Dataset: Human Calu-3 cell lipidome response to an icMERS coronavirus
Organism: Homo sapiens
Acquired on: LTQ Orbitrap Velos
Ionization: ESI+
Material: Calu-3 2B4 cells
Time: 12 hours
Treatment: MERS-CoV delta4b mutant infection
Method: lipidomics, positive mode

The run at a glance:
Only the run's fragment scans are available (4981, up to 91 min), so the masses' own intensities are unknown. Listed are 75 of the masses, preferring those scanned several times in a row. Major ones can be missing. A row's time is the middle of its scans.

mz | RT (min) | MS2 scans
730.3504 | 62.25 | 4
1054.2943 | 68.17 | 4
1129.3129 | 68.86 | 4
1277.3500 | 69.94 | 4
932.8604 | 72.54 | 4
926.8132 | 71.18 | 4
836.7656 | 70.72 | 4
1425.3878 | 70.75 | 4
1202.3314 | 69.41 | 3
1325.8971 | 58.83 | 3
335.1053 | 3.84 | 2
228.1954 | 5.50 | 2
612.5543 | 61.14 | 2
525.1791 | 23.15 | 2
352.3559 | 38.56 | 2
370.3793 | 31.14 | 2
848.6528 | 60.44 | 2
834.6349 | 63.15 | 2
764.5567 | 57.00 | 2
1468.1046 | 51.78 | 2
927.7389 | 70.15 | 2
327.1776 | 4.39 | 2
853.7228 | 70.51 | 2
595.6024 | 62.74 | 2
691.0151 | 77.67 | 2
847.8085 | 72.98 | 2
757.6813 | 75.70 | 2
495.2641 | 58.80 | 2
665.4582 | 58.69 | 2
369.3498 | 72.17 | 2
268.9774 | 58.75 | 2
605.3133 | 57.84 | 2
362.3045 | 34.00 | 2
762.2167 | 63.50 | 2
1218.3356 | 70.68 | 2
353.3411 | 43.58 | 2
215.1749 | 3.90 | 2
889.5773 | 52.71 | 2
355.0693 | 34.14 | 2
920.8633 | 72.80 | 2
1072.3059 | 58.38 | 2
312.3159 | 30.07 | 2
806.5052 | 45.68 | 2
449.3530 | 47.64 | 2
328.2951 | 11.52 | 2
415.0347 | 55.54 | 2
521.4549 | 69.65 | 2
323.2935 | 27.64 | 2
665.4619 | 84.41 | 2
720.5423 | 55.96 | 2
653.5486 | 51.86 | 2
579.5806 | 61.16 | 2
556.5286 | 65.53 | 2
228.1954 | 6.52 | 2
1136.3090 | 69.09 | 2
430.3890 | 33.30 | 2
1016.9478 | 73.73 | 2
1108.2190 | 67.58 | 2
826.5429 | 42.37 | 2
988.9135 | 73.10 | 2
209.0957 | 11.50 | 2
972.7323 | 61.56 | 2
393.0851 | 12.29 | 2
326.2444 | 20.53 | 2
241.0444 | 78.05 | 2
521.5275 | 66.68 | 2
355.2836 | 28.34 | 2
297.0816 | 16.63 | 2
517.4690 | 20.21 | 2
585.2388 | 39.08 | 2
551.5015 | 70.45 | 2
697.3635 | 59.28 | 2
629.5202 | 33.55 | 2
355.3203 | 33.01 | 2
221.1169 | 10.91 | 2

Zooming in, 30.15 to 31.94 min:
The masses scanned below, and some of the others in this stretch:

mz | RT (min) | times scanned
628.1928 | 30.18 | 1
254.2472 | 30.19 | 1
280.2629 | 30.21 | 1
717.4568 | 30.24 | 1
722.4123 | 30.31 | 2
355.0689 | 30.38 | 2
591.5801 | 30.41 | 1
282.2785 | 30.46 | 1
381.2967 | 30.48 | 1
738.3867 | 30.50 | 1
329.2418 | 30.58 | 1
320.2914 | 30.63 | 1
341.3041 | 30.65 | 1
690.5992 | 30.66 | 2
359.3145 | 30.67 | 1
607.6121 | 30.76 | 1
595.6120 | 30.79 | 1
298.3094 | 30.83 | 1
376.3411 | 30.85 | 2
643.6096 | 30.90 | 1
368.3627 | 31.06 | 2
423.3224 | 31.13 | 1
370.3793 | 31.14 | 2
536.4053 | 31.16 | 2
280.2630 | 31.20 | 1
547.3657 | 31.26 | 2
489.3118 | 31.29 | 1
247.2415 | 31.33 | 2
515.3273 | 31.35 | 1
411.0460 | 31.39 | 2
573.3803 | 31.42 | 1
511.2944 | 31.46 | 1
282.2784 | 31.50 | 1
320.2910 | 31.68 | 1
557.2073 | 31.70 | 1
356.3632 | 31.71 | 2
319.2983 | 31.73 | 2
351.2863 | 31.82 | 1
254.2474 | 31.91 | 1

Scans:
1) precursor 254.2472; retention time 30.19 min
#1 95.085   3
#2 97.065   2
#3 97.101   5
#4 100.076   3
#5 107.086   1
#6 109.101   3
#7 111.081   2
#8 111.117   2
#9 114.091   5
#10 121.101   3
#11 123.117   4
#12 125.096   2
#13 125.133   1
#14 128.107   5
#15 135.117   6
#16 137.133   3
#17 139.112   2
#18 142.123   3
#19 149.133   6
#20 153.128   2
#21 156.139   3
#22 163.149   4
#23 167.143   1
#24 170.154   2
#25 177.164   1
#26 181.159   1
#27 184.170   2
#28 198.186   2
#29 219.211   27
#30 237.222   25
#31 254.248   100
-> Ion C16H32NO+, likely [M+H]+ of C16H31NO; structure open. (p = 0.91). Class: Fatty Acyls.
Assigned peaks: 254.248 precursor | 237.222 C16H29O+ | 219.211 C16H27+ | 198.186 C12H24NO+ | 184.170 C11H22NO+ | 181.159 C12H21O+ | 177.164 C13H21+ | 170.154 C10H20NO+ | 167.143 C11H19O+ | 156.139 C9H18NO+ | 153.128 C10H17O+ | 142.123 C8H16NO+ | 139.112 C9H15O+ | 137.133 C10H17+ | 135.117 C10H15+ | 128.107 C7H14NO+ | 125.133 C9H17+ | 125.096 C8H13O+ | 123.117 C9H15+ | 121.101 C9H13+ | 114.091 C6H12NO+ | 111.117 C8H15+ | 111.081 C7H11O+ | 109.101 C8H13+ | 107.086 C8H11+ | 100.076 C5H10NO+ | 97.101 C7H13+ | 97.065 C6H9O+ | 95.085 C7H11+

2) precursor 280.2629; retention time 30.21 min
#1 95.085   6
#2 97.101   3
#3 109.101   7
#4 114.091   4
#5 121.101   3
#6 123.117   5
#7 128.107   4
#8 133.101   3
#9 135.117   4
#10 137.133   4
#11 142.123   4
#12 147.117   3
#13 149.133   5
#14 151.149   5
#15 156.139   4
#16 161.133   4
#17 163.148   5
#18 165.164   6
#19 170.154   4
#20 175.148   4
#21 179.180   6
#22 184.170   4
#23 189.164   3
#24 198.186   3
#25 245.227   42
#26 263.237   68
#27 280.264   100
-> Composition C18H34NO+; not identified further. (p = 1.00). Class: Fatty Acyls.
Assigned peaks: 280.264 precursor | 263.237 C18H31O+ | 245.227 C18H29+ | 198.186 C12H24NO+ | 184.170 C11H22NO+ | 179.180 C13H23+ | 170.154 C10H20NO+ | 165.164 C12H21+ | 163.148 C12H19+ | 156.139 C9H18NO+ | 151.149 C11H19+ | 149.133 C11H17+ | 147.117 C11H15+ | 142.123 C8H16NO+ | 137.133 C10H17+ | 135.117 C10H15+ | 133.101 C10H13+ | 128.107 C7H14NO+ | 123.117 C9H15+ | 121.101 C9H13+ | 114.091 C6H12NO+ | 109.101 C8H13+ | 97.101 C7H13+ | 95.085 C7H11+

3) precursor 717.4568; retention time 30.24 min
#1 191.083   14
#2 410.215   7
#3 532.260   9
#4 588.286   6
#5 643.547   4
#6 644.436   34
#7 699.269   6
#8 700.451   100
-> Best ion formula, uncertain: C42H61N4O6+. This scan alone may not settle the call.

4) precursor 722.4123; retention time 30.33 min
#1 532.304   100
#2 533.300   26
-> Tentatively Antioxidant TH-1790, Cc1cc(C(C)(C)C)c(O)c(C)c1Cn1c(=O)n(Cc2c(C)cc(C(C)(C)C)c(O)c2C)c(=O)n(Cc2c(C)cc(C(C)(C)C)c(O)c2C)c1=O (C42H57N3O6, [M+Na]+). (p = 0.53). Class: Benzene and substituted derivatives. This scan alone may not settle the call.
Chance of each structure for C42H57N3O6 [M+Na]+: 0.53 Antioxidant TH-1790, Cc1cc(C(C)(C)C)c(O)c(C)c1Cn1c(=O)n(Cc2c(C)cc(C(C)(C)C)c(O)c2C)c(=O)n(Cc2c(C)cc(C(C)(C)C)c(O)c2C)c1=O | 0.03 CCc1cc(Cn2c(=O)n(Cc3cc(CC)c(O)c(C(C)(C)C)c3)c(=O)n(Cc3cc(CC)c(O)c(C(C)(C)C)c3)c2=O)cc(C(C)(C)C)c1O | 0.03 CC(C)c1cc(Cn2c(=O)n(Cc3cc(C(C)C)c(O)c(C(C)C)c3)c(=O)n(Cc3cc(C(C)C)c(O)c(C(C)C)c3)c2=O)cc(C(C)C)c1O | 0.41 not listed
Assigned peaks: 532.304 C31H43NNaO5+

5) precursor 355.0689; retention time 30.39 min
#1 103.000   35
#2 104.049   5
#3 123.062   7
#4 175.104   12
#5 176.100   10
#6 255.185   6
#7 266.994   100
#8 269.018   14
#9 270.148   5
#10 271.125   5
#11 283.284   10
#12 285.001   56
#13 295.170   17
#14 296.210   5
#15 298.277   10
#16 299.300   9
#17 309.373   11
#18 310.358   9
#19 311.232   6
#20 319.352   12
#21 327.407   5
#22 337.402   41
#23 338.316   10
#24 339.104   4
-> Reads as siloxane background ion. This scan alone may not settle the call. (p = 0.93)

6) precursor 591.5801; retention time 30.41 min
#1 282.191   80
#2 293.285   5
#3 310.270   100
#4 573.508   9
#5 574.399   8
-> Best ion formula, uncertain: C38H75N2O2+. This scan alone may not settle the call. Some main peaks are unassigned, so the spectrum may be mixed.

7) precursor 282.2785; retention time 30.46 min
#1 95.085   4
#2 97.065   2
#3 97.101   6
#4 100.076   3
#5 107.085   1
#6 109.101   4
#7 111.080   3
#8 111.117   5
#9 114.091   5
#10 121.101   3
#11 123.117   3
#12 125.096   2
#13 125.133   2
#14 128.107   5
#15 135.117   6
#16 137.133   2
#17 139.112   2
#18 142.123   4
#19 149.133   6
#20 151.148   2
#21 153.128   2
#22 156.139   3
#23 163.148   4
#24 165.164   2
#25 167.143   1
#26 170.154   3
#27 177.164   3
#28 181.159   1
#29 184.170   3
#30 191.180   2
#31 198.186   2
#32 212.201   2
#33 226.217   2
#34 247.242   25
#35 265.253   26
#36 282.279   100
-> Tentatively the lipid FA 18:1 amide (C18H35NO, [M+H]+). (p = 0.61).
Assigned peaks: 282.279 precursor | 265.253 C18H33O+ | 247.242 C18H31+ | 226.217 C14H28NO+ | 212.201 C13H26NO+ | 198.186 C12H24NO+ | 184.170 C11H22NO+ | 181.159 C12H21O+ | 170.154 C10H20NO+ | 167.143 C11H19O+ | 165.164 C12H21+ | 156.139 C9H18NO+ | 153.128 C10H17O+ | 151.148 C11H19+ | 149.133 C11H17+ | 142.123 C8H16NO+ | 139.112 C9H15O+ | 137.133 C10H17+ | 135.117 C10H15+ | 128.107 C7H14NO+ | 125.133 C9H17+ | 125.096 C8H13O+ | 123.117 C9H15+ | 121.101 C9H13+ | 114.091 C6H12NO+ | 111.117 C8H15+ | 111.080 C7H11O+ | 109.101 C8H13+ | 107.085 C8H11+ | 100.076 C5H10NO+ | 97.101 C7H13+ | 97.065 C6H9O+ | 95.085 C7H11+

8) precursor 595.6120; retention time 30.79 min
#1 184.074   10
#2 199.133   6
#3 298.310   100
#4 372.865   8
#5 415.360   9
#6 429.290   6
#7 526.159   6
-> Composition C38H79N2O2+; not identified further. (p = 0.93).
Assigned peaks: 298.310 C19H40NO+

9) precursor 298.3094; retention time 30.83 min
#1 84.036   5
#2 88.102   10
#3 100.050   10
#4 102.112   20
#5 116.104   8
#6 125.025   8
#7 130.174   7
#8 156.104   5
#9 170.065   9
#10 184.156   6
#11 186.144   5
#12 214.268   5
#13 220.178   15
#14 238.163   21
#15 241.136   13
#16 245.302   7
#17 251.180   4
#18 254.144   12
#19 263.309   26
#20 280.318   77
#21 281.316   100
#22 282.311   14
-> Best ion formula, uncertain: C19H40NO+.

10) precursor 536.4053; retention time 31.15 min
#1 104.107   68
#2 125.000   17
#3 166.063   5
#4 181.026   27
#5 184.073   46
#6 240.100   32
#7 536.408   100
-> Ion C28H59NO6P+, likely [M+H]+ of C28H58NO6P; structure open. (p = 0.98). Class: Glycerophospholipids.
Assigned peaks: 536.408 precursor | 240.100 C8H19NO5P+ | 184.073 C5H15NO4P+ | 181.026 C5H10O5P+ | 166.063 C5H13NO3P+ | 125.000 C2H6O4P+ | 104.107 C5H14NO+

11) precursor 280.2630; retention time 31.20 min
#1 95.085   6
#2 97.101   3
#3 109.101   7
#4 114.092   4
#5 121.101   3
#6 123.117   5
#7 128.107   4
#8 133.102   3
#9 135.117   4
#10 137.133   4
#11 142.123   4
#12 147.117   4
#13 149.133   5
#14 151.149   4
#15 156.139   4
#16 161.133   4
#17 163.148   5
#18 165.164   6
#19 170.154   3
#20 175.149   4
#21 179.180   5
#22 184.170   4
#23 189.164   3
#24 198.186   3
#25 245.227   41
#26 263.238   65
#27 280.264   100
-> Composition C18H34NO+; not identified further. (p = 1.00).
Assigned peaks: 280.264 precursor | 263.238 C18H31O+ | 245.227 C18H29+ | 198.186 C12H24NO+ | 184.170 C11H22NO+ | 179.180 C13H23+ | 170.154 C10H20NO+ | 165.164 C12H21+ | 163.148 C12H19+ | 156.139 C9H18NO+ | 151.149 C11H19+ | 149.133 C11H17+ | 147.117 C11H15+ | 142.123 C8H16NO+ | 137.133 C10H17+ | 135.117 C10H15+ | 133.102 C10H13+ | 128.107 C7H14NO+ | 123.117 C9H15+ | 121.101 C9H13+ | 114.092 C6H12NO+ | 109.101 C8H13+ | 97.101 C7H13+ | 95.085 C7H11+

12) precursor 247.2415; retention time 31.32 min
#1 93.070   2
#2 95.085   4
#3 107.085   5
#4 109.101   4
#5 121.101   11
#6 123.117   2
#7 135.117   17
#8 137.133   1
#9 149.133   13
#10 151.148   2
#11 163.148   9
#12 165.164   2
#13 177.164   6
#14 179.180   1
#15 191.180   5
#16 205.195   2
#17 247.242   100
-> Composition C18H31+; not identified further. (p = 1.00).
Assigned peaks: 247.242 precursor | 205.195 C15H25+ | 191.180 C14H23+ | 179.180 C13H23+ | 177.164 C13H21+ | 165.164 C12H21+ | 163.148 C12H19+ | 151.148 C11H19+ | 149.133 C11H17+ | 137.133 C10H17+ | 135.117 C10H15+ | 123.117 C9H15+ | 121.101 C9H13+ | 109.101 C8H13+ | 107.085 C8H11+ | 95.085 C7H11+ | 93.070 C7H9+

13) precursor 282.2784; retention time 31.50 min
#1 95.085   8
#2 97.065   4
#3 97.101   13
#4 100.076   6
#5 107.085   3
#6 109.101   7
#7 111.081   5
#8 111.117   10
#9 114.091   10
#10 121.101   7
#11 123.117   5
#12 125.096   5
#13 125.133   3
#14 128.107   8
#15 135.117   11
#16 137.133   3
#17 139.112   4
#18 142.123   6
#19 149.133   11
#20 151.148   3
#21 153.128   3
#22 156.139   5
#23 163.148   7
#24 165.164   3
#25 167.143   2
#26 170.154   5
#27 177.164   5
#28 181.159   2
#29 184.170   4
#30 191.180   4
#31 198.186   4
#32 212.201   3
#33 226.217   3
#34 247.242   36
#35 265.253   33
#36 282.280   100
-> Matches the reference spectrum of FA 18:1 amide: C18H35NO, ion [M+H]+. Compound class: fatty acid amide.
Assigned peaks: 282.280 precursor | 265.253 C18H33O+ | 247.242 C18H31+ | 226.217 C14H28NO+ | 212.201 C13H26NO+ | 198.186 C12H24NO+ | 184.170 C11H22NO+ | 181.159 C12H21O+ | 170.154 C10H20NO+ | 167.143 C11H19O+ | 165.164 C12H21+ | 156.139 C9H18NO+ | 153.128 C10H17O+ | 151.148 C11H19+ | 149.133 C11H17+ | 142.123 C8H16NO+ | 139.112 C9H15O+ | 137.133 C10H17+ | 135.117 C10H15+ | 128.107 C7H14NO+ | 125.133 C9H17+ | 125.096 C8H13O+ | 123.117 C9H15+ | 121.101 C9H13+ | 114.091 C6H12NO+ | 111.117 C8H15+ | 111.081 C7H11O+ | 109.101 C8H13+ | 107.085 C8H11+ | 100.076 C5H10NO+ | 97.101 C7H13+ | 97.065 C6H9O+ | 95.085 C7H11+

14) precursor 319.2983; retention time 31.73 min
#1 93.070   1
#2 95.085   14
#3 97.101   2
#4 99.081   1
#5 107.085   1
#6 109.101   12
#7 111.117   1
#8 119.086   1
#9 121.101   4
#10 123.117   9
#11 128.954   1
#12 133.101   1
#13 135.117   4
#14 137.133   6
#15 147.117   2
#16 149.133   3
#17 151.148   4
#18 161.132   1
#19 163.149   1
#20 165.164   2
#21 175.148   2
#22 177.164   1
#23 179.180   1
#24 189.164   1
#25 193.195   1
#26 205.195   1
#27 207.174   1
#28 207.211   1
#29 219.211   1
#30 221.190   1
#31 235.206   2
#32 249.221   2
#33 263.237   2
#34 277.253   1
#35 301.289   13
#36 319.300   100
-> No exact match. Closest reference: FA 18:2 ([M+H-H2O]+ 263.2369), shifted by +56.0626 (+C4H8). 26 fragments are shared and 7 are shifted. That gives C22H39O+. Probably C4H8 more (longer chain); the site is not known. Treat the relationship as a lead only.
Assigned peaks: 319.300 precursor | 301.289 C22H37+ | 263.237 C18H31O+ | 235.206 C16H27O+ | 219.211 C16H27+ | 207.211 C15H27+ | 207.174 C14H23O+ | 205.195 C15H25+ | 193.195 C14H25+ | 189.164 C14H21+ | 179.180 C13H23+ | 177.164 C13H21+ | 175.148 C13H19+ | 165.164 C12H21+ | 163.149 C12H19+ | 161.132 C12H17+ | 151.148 C11H19+ | 149.133 C11H17+ | 147.117 C11H15+ | 137.133 C10H17+ | 135.117 C10H15+ | 133.101 C10H13+ | 123.117 C9H15+ | 121.101 C9H13+ | 119.086 C9H11+ | 111.117 C8H15+ | 109.101 C8H13+ | 107.085 C8H11+ | 99.081 C6H11O+ | 97.101 C7H13+ | 95.085 C7H11+ | 93.070 C7H9+

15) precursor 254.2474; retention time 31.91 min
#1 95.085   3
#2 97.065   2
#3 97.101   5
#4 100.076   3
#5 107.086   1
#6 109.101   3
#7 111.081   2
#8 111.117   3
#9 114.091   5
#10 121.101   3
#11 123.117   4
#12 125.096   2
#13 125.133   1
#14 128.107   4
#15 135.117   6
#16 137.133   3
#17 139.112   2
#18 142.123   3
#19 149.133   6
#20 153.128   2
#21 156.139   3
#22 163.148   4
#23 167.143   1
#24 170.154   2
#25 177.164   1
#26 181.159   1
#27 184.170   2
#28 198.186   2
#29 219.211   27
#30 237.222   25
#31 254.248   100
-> Ion C16H32NO+, likely [M+H]+ of C16H31NO; structure open. (p = 0.91). Class: Fatty Acyls.
Assigned peaks: 254.248 precursor | 237.222 C16H29O+ | 219.211 C16H27+ | 198.186 C12H24NO+ | 184.170 C11H22NO+ | 181.159 C12H21O+ | 177.164 C13H21+ | 170.154 C10H20NO+ | 167.143 C11H19O+ | 156.139 C9H18NO+ | 153.128 C10H17O+ | 142.123 C8H16NO+ | 139.112 C9H15O+ | 137.133 C10H17+ | 135.117 C10H15+ | 128.107 C7H14NO+ | 125.133 C9H17+ | 125.096 C8H13O+ | 123.117 C9H15+ | 121.101 C9H13+ | 114.091 C6H12NO+ | 111.117 C8H15+ | 111.081 C7H11O+ | 109.101 C8H13+ | 107.086 C8H11+ | 100.076 C5H10NO+ | 97.101 C7H13+ | 97.065 C6H9O+ | 95.085 C7H11+

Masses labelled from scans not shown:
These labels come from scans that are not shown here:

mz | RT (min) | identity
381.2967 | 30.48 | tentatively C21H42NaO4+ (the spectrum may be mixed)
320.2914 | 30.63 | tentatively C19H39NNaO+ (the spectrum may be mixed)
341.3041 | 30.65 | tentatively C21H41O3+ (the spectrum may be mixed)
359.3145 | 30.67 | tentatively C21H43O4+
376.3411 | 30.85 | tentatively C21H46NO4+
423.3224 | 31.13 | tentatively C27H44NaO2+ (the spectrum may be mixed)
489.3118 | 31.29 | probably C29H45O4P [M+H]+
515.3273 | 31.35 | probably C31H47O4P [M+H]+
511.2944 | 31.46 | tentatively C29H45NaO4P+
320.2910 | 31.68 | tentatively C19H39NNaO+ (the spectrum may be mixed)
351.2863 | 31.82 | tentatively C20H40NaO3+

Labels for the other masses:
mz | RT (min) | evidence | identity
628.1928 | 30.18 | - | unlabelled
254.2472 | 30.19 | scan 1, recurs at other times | probably C16H31NO [M+H]+ (perhaps background, or a peak's tail)
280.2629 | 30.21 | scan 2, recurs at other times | C18H34NO+ (perhaps background, or a peak's tail)
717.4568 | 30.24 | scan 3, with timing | probably [M+NH4]+ of the molecule that gives 722.4123 (tentatively Antioxidant TH-1790), usually a lab contaminant
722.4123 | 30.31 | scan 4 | tentatively Antioxidant TH-1790, C42H57N3O6 [M+Na]+, usually a lab contaminant
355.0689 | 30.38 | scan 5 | probably a siloxane background ion
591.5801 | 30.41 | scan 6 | tentatively C38H75N2O2+ (the spectrum may be mixed)
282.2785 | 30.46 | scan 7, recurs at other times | tentatively FA 18:1 amide, C18H35NO [M+H]+, usually a lab contaminant (perhaps background, or a peak's tail)
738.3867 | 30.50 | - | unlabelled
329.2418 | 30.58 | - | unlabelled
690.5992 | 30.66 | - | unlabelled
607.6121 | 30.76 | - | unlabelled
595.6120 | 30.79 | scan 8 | C38H79N2O2+
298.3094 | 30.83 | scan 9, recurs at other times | tentatively C19H40NO+ (perhaps background, or a peak's tail)
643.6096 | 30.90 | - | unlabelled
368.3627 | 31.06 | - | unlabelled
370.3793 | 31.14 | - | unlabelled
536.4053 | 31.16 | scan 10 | probably C28H58NO6P [M+H]+
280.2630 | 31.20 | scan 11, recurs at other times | C18H34NO+ (perhaps background, or a peak's tail)
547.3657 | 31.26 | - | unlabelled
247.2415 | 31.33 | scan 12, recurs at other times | C18H31+ (perhaps background, or a peak's tail)
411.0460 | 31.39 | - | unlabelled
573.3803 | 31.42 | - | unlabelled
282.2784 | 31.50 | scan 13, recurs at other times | putatively FA 18:1 amide, C18H35NO [M+H]+, usually a lab contaminant (perhaps background, or a peak's tail)
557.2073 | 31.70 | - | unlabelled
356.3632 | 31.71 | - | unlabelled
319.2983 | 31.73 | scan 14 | C22H39O+
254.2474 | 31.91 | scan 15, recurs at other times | probably C16H31NO [M+H]+ (perhaps background, or a peak's tail)

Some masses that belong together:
- At 30.31 min, 2 masses probably come from one molecule, tentatively Antioxidant TH-1790 (C42H57N3O6), usually a lab contaminant: 722.4123 [M+Na]+ and 717.4568 [M+NH4]+.